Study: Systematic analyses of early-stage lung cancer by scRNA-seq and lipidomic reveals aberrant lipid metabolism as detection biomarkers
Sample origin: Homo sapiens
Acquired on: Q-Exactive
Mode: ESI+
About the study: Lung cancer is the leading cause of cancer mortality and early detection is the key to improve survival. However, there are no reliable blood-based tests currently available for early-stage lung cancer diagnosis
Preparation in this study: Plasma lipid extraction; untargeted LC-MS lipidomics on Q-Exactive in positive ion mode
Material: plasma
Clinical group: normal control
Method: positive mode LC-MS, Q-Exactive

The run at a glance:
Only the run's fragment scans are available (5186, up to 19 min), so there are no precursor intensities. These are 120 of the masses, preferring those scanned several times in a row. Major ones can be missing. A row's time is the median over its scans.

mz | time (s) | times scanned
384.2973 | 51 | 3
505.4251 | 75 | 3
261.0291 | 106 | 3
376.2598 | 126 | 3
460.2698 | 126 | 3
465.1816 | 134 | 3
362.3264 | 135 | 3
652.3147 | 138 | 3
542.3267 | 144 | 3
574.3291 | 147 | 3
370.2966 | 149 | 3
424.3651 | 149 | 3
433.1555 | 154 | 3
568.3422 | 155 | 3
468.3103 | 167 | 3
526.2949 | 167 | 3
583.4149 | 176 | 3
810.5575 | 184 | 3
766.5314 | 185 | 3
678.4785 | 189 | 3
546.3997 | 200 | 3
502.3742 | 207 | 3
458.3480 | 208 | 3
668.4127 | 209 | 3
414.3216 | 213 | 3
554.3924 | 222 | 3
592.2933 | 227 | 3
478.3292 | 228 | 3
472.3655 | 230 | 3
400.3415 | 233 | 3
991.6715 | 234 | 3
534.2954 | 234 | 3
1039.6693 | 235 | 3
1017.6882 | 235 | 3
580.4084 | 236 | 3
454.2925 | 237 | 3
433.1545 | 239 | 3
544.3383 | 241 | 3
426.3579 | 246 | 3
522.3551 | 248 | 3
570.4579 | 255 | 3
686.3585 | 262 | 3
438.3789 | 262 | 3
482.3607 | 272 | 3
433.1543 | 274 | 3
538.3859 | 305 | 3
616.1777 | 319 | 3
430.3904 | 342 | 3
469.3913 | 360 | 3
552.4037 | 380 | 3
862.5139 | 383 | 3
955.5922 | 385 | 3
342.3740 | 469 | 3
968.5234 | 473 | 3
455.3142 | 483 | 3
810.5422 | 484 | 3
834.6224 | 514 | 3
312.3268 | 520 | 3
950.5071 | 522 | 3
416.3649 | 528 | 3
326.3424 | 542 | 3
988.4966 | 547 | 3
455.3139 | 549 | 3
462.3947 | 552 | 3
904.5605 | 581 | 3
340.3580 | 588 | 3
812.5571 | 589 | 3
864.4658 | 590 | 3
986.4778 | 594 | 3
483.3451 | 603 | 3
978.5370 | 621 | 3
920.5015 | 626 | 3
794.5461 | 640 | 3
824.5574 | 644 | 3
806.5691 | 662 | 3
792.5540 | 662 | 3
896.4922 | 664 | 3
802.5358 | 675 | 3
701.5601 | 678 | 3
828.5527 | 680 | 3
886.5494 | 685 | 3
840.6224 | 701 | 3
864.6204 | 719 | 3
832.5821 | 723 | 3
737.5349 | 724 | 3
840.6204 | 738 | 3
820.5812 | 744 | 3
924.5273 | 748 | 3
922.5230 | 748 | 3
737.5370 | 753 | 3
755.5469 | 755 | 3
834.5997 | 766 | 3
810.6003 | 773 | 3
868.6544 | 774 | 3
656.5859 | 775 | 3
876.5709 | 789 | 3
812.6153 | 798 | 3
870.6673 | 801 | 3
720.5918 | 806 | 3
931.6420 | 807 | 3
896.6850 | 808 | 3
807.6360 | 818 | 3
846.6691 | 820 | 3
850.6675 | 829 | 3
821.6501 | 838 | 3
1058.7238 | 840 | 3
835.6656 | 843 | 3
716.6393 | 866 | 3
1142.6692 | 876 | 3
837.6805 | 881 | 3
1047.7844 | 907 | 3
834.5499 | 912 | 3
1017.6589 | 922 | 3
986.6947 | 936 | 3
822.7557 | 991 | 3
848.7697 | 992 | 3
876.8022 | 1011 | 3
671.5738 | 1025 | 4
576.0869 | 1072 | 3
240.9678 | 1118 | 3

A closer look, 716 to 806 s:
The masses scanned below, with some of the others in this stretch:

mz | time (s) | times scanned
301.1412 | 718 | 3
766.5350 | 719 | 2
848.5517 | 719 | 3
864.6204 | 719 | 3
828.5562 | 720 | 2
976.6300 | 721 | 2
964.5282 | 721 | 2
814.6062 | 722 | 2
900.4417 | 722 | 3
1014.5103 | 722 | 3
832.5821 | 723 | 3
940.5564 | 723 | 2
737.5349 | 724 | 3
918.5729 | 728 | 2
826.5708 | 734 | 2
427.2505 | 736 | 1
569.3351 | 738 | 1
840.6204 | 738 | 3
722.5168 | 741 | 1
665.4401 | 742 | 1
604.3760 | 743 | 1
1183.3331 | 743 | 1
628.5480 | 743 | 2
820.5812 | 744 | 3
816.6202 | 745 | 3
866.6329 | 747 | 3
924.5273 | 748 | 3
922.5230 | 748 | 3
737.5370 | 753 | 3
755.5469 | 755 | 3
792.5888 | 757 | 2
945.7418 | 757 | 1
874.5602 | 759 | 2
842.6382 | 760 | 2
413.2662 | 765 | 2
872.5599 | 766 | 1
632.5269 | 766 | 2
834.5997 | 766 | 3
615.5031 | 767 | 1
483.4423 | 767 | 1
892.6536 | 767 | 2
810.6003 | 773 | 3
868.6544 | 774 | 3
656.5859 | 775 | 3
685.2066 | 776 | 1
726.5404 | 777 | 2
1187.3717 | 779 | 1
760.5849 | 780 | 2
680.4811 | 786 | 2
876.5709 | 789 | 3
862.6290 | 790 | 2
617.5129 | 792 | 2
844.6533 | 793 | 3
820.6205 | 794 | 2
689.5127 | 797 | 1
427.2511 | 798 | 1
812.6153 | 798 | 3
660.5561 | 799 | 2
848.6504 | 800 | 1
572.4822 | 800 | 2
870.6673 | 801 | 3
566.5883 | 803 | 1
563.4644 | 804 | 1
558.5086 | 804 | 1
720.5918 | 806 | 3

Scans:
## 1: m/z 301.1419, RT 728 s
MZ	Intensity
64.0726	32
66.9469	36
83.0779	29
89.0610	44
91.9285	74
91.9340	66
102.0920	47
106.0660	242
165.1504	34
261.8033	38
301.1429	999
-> Small ions: 106.0660 C7H8N+, 89.0610 C4H9O2+. Often a marker: 89.0610 (polyethylene glycol unit); isomers are possible. No confident formula. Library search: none.

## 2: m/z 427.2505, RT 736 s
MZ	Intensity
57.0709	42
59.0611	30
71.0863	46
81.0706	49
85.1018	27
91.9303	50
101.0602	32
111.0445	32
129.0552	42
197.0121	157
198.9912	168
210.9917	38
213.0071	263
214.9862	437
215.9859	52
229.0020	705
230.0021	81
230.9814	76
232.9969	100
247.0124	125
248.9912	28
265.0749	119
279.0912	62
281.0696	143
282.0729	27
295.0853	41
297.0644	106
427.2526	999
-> Small ions: 81.0706 C6H9+, 71.0863 C5H11+, 57.0709 C4H9+. No confident formula. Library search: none.

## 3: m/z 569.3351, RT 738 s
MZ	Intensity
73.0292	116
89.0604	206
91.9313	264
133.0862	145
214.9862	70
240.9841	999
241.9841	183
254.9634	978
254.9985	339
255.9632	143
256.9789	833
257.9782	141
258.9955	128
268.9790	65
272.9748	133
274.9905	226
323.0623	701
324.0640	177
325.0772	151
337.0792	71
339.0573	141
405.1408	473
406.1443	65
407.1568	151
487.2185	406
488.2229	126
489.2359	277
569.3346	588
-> Small ions: 89.0604 C4H9O2+, 73.0292 C3H5O2+. Often a marker: 89.0604 (polyethylene glycol unit); isomers are possible. No confident formula. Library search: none.

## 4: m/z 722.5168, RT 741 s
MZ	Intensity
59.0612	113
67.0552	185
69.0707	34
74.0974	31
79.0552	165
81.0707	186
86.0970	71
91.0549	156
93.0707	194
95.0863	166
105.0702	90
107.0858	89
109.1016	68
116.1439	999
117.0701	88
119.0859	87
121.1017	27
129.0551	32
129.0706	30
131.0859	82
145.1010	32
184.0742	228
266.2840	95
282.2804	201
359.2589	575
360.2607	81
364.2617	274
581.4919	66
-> The ion is C41H73NO7P+. Confidence 0.95. Class: Glycerophospholipids. This scan alone may not settle the call.
Peak formulas, by exact mass: 364.2617 = C18H39NO4P+ | 359.2589 = C23H35O3+ | 282.2804 = C18H36NO+ | 266.2840 = C18H36N+ | 184.0742 = C5H15NO4P+ | 131.0859 = C10H11+ | 119.0859 = C9H11+ | 117.0701 = C9H9+ | 116.1439 = C7H18N+ | 109.1016 = C8H13+ | 107.0858 = C8H11+ | 105.0702 = C8H9+ | 95.0863 = C7H11+ | 93.0707 = C7H9+ | 91.0549 = C7H7+ | 86.0970 = C5H12N+ | 81.0707 = C6H9+ | 79.0552 = C6H7+ | 67.0552 = C5H7+

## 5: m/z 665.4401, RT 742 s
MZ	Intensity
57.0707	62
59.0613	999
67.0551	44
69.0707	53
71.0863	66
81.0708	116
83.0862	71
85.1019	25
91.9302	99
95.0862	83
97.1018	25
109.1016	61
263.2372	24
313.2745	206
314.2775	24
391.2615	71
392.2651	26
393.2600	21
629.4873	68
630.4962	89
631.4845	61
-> Small ions: 109.1016 C8H13+, 95.0862 C7H11+, 83.0862 C6H11+, 81.0708 C6H9+, 71.0863 C5H11+, 69.0707 C5H9+, 59.0613 C2H7N2+, 57.0707 C4H9+. No confident formula. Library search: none.

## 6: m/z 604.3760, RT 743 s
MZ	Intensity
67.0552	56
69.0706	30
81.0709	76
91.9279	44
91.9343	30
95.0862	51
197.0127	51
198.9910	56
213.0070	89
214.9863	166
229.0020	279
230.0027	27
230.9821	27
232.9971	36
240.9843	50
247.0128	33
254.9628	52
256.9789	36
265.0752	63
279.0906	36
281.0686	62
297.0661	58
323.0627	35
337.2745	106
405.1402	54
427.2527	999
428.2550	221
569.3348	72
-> Small ions: 95.0862 C7H11+, 81.0709 C6H9+, 67.0552 C5H7+. No confident formula. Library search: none.

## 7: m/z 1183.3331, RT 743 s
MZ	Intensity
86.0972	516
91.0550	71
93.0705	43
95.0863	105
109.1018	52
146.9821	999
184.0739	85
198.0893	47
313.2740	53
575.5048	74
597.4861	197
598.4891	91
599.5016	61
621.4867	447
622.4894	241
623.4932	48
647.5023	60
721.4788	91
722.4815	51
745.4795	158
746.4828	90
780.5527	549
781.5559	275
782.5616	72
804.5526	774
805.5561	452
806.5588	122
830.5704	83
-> Small ions: 109.1018 C8H13+, 95.0863 C7H11+, 91.0550 C7H7+, 86.0972 C5H12N+. No confident formula. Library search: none.

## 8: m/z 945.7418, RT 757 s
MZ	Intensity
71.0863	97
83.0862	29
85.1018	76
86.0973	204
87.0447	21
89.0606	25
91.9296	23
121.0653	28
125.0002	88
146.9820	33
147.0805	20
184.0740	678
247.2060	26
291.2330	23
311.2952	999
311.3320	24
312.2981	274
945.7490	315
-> Ion formula probably C56H102N2O7P+. Confidence 0.62.
Peak formulas, by exact mass: 945.7490 = C56H102N2O7P+ precursor | 311.2952 = C20H39O2+ | 184.0740 = C5H15NO4P+ | 86.0973 = C5H12N+ | 85.1018 = C6H13+ | 71.0863 = C5H11+

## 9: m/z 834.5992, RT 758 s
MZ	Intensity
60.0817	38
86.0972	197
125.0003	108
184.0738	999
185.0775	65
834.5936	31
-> PC 40:6, C48H84NO8P, [M+H]+; phosphatidylcholine by its class-specific fragments. Only the total of carbons and double bonds is known.
Peak formulas, by exact mass: 184.0738 = C5H15NO4P+ | 125.0003 = C2H6O4P+ | 86.0972 = C5H12N+

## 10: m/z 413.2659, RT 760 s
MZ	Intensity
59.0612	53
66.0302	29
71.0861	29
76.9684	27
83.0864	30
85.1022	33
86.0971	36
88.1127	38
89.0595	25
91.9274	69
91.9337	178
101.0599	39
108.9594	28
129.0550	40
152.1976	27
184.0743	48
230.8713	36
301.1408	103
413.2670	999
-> Small ions: 89.0595 C4H9O2+, 88.1127 C5H14N+, 86.0971 C5H12N+, 85.1022 C6H13+, 83.0864 C6H11+, 71.0861 C5H11+, 59.0612 C2H7N2+. No confident formula. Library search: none.

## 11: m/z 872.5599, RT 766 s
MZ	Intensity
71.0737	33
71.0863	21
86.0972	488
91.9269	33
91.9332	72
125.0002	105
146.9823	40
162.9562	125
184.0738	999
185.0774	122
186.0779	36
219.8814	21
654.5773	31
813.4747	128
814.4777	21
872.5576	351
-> Appears at about the same time as scan 9, and together they fit one molecule, C48H84NO8P, as [M+H]+ there and [M+K]+ here. Probably PC 40:6, C48H84NO8P, as [M+K]+. This ion alone may not settle the call. Confidence 0.81.
Peak formulas, by exact mass: 872.5576 = C48H84KNO8P+ precursor | 162.9562 = C2H5KO4P+ | 86.0972 = C5H12N+

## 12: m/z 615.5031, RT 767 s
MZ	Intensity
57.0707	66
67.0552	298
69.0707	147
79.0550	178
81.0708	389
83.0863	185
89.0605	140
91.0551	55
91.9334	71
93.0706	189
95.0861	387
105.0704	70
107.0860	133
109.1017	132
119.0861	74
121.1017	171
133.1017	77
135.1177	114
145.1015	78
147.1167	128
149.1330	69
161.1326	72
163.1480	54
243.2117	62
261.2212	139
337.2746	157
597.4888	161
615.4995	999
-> C39H67O5+; most likely C39H66O5 as [M+H]+. No structure assigned. Confidence 0.87. Class: Glycerolipids.
Peak formulas, by exact mass: 615.4995 = C39H67O5+ precursor | 597.4888 = C39H65O4+ | 337.2746 = C21H37O3+ | 261.2212 = C18H29O+ | 243.2117 = C18H27+ | 163.1480 = C12H19+ | 161.1326 = C12H17+ | 149.1330 = C11H17+ | 147.1167 = C11H15+ | 145.1015 = C11H13+ | 135.1177 = C10H15+ | 133.1017 = C10H13+ | 121.1017 = C9H13+ | 119.0861 = C9H11+ | 109.1017 = C8H13+ | 107.0860 = C8H11+ | 105.0704 = C8H9+ | 95.0861 = C7H11+ | 93.0706 = C7H9+ | 91.0551 = C7H7+ | 83.0863 = C6H11+ | 81.0708 = C6H9+ | 79.0550 = C6H7+ | 69.0707 = C5H9+ | 67.0552 = C5H7+ | 57.0707 = C4H9+

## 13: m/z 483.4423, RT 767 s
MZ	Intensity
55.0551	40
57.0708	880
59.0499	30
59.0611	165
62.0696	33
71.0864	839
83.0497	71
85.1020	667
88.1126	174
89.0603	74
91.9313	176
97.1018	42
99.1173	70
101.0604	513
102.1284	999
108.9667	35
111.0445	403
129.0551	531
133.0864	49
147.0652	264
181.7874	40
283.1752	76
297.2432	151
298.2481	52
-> C30H59O4+; most likely C30H58O4 as [M+H]+. No structure assigned. Confidence 0.96. Class: Fatty Acyls.
Possible structures for C30H58O4 [M+H]+ (probability): bis(10-methylundecyl) hexanedioate, CC(C)CCCCCCCCCOC(=O)CCCCC(=O)OCCCCCCCCCC(C)C: 0.24 | didodecyl hexanedioate, CCCCCCCCCCCCOC(=O)CCCCC(=O)OCCCCCCCCCCCC: 0.09 | bis(2-ethyldecyl) hexanedioate, CCCCCCCCC(CC)COC(=O)CCCCC(=O)OCC(CC)CCCCCCCC: 0.05 | bis(2-butyloctyl) hexanedioate, CCCCCCC(CCCC)COC(=O)CCCCC(=O)OCC(CCCC)CCCCCC: 0.04 | something else: 0.58
Peak formulas, by exact mass: 297.2432 = C18H33O3+ | 147.0652 = C6H11O4+ | 129.0551 = C6H9O3+ | 111.0445 = C6H7O2+ | 101.0604 = C5H9O2+ | 99.1173 = C7H15+ | 97.1018 = C7H13+ | 85.1020 = C6H13+ | 83.0497 = C5H7O+ | 71.0864 = C5H11+ | 57.0708 = C4H9+ | 55.0551 = C4H7+

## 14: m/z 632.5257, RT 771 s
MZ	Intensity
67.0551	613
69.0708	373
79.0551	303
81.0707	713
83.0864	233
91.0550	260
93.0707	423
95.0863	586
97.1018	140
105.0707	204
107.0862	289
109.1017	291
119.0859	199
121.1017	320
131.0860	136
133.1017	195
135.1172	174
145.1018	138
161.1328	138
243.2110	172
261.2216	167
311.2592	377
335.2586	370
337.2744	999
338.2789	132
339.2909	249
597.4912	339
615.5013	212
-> Appears at about the same time as scan 12, and the two masses fit one molecule, C39H66O5, as [M+H]+ there and [M+NH4]+ here. DG 36:5, C39H66O5, [M+NH4]+; diacylglycerol by its class-specific fragments. Sum composition; the individual chains are not resolved.
Peak formulas, by exact mass: 615.5013 = C39H67O5+ | 597.4912 = C39H65O4+ | 339.2909 = C21H39O3+ | 337.2744 = C21H37O3+ | 335.2586 = C21H35O3+ | 311.2592 = C19H35O3+ | 261.2216 = C18H29O+ | 243.2110 = C18H27+ | 161.1328 = C12H17+ | 145.1018 = C11H13+ | 135.1172 = C10H15+ | 133.1017 = C10H13+ | 131.0860 = C10H11+ | 121.1017 = C9H13+ | 119.0859 = C9H11+ | 109.1017 = C8H13+ | 107.0862 = C8H11+ | 105.0707 = C8H9+ | 97.1018 = C7H13+ | 95.0863 = C7H11+ | 93.0707 = C7H9+ | 91.0550 = C7H7+ | 83.0864 = C6H11+ | 81.0707 = C6H9+ | 79.0551 = C6H7+ | 69.0708 = C5H9+ | 67.0551 = C5H7+

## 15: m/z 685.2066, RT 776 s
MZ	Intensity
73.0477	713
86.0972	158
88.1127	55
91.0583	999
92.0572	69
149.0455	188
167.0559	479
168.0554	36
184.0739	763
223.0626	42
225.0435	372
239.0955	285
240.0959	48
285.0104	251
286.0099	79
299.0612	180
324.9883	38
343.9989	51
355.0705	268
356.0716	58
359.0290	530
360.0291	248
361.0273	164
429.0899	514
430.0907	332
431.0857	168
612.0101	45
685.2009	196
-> Likely siloxane background ion. Confidence 0.95.

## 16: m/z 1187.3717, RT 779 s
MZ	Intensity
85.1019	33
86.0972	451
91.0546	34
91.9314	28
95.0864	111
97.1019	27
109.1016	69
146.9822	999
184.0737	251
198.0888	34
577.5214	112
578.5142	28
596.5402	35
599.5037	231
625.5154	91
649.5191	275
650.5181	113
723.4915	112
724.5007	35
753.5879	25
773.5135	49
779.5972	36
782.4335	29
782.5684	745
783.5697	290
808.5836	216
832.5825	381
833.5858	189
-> Small ions: 109.1016 C8H13+, 95.0864 C7H11+, 86.0972 C5H12N+. No confident formula. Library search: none.

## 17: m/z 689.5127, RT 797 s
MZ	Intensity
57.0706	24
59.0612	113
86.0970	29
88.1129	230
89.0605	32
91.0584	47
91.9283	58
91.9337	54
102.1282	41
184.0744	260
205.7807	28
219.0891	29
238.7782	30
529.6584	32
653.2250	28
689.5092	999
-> Small ions: 102.1282 C6H16N+, 89.0605 C4H9O2+, 88.1129 C5H14N+, 86.0970 C5H12N+, 59.0612 C2H7N2+, 57.0706 C4H9+. No confident formula. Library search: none.

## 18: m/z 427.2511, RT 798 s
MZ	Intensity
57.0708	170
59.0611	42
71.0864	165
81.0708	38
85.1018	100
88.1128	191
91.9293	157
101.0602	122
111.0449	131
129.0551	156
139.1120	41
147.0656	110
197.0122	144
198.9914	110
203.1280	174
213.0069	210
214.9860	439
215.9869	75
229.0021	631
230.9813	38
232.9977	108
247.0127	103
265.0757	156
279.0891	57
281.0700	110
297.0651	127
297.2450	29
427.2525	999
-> Ion formula probably C26H35O5+. Possibly formed in the source. Much of the strong signal is not assigned to this ion.

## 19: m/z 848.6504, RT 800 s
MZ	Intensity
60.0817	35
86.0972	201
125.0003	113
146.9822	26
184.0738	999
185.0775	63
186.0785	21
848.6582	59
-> C50H91NO7P+; most likely C50H90NO7P as [M+H]+. No structure assigned. Confidence 0.88.
Peak formulas, by exact mass: 848.6582 = C50H91NO7P+ precursor | 184.0738 = C5H15NO4P+ | 125.0003 = C2H6O4P+ | 86.0972 = C5H12N+

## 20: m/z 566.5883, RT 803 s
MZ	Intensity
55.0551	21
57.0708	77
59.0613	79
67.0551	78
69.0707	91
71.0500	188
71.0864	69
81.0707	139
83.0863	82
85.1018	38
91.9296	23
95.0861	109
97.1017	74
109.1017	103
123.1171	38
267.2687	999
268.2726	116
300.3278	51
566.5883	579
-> Candidate ion formulas, none certain: C37H76NO2+, score 0.71. Top candidate: [M+H]+ of C37H75NO2. If C37H76NO2+: fragment formulas: 300.3278 C19H42NO+, 267.2687 C18H35O+, 109.1017 C8H13+, 97.1017 C7H13+, 95.0861 C7H11+, 83.0863 C6H11+, 81.0707 C6H9+, 71.0864 C5H11+, 71.0500 C4H7O+, 69.0707 C5H9+, 67.0551 C5H7+, 57.0708 C4H9+. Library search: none.

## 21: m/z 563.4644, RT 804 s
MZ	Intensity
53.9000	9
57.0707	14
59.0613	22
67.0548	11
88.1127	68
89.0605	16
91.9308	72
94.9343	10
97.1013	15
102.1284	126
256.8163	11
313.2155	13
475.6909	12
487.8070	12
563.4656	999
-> The ion is C33H64NaO5+. This ion alone may not settle the call.

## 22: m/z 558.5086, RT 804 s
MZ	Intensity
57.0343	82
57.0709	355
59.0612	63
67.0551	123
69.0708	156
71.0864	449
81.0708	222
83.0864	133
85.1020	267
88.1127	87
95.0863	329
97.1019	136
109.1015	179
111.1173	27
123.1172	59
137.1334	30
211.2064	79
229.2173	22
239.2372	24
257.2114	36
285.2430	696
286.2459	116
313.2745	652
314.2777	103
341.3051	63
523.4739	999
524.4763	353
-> Lipid: DG 14:0_16:0 (C33H64O5, [M+NH4]+). Branching and the place of the chain on the backbone are not determined.
Peak formulas, by exact mass: 523.4739 = C33H63O4+ | 341.3051 = C21H41O3+ | 313.2745 = C19H37O3+ | 285.2430 = C17H33O3+ | 211.2064 = C14H27O+ | 123.1172 = C9H15+ | 109.1015 = C8H13+ | 97.1019 = C7H13+ | 95.0863 = C7H11+ | 88.1127 = C5H14N+ | 85.1020 = C6H13+ | 83.0864 = C6H11+ | 81.0708 = C6H9+ | 71.0864 = C5H11+ | 69.0708 = C5H9+ | 67.0551 = C5H7+ | 57.0709 = C4H9+ | 57.0343 = C3H5O+

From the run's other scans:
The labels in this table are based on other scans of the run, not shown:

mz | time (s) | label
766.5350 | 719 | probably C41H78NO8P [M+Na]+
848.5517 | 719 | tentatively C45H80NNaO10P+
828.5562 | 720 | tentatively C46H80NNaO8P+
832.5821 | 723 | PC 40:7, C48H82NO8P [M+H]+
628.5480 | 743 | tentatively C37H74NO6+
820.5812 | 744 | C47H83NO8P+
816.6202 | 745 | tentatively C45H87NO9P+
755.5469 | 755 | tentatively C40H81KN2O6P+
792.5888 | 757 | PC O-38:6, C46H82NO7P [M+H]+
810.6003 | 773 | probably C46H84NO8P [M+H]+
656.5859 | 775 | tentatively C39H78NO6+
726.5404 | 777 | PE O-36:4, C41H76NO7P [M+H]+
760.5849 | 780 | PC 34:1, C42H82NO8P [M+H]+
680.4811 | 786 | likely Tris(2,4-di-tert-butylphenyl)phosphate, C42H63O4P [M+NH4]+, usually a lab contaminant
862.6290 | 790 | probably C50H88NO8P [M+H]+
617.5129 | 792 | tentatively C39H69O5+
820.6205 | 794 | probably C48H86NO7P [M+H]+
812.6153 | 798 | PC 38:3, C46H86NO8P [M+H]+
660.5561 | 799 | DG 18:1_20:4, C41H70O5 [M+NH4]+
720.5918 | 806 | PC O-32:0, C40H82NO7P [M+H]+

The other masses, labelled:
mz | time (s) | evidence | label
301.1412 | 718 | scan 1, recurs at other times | no label (perhaps background, or a peak's tail)
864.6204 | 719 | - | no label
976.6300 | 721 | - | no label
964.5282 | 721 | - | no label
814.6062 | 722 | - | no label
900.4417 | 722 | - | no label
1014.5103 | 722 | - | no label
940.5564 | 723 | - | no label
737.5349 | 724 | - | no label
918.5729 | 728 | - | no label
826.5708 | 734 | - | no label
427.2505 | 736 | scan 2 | no label
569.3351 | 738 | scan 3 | no label
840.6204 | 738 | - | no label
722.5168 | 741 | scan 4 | probably C41H73NO7P+
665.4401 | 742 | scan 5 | no label
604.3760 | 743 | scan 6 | no label
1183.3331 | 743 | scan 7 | no label
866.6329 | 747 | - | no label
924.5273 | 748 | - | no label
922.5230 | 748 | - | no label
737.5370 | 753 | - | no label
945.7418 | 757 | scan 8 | tentatively C56H102N2O7P+
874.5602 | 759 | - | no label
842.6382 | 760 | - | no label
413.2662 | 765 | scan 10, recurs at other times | no label (perhaps background, or a peak's tail)
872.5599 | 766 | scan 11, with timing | probably [M+K]+ of the molecule that gives 834.5997 (PC 40:6)
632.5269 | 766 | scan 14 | DG 36:5, C39H66O5 [M+NH4]+
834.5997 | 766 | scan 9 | PC 40:6, C48H84NO8P [M+H]+
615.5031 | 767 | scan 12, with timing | probably [M+H]+ of the molecule that gives 632.5269 (DG 36:5)
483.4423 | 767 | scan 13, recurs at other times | probably C30H58O4 [M+H]+ (perhaps background, or a peak's tail)
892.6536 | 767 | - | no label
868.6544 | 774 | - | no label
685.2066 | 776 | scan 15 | probably a siloxane background ion
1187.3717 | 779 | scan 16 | no label
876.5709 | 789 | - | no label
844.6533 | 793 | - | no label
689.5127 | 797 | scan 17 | no label
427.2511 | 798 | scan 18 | tentatively C26H35O5+ (the spectrum may be mixed)
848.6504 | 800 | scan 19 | probably C50H90NO7P [M+H]+
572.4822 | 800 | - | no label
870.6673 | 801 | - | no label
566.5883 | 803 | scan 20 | no label
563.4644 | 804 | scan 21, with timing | probably [M+Na]+ of the molecule that gives 558.5086 (DG 14:0_16:0)
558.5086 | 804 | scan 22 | DG 14:0_16:0, C33H64O5 [M+NH4]+

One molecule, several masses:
- At 766 s, 2 masses probably come from one molecule, DG 36:5 (C39H66O5): 632.5269 [M+NH4]+ and 615.5031 [M+H]+.
- At 766 s, 2 masses probably come from one molecule, PC 40:6 (C48H84NO8P): 834.5997 [M+H]+ and 872.5599 [M+K]+.
- At 804 s, 2 masses probably come from one molecule, DG 14:0_16:0 (C33H64O5): 558.5086 [M+NH4]+ and 563.4644 [M+Na]+.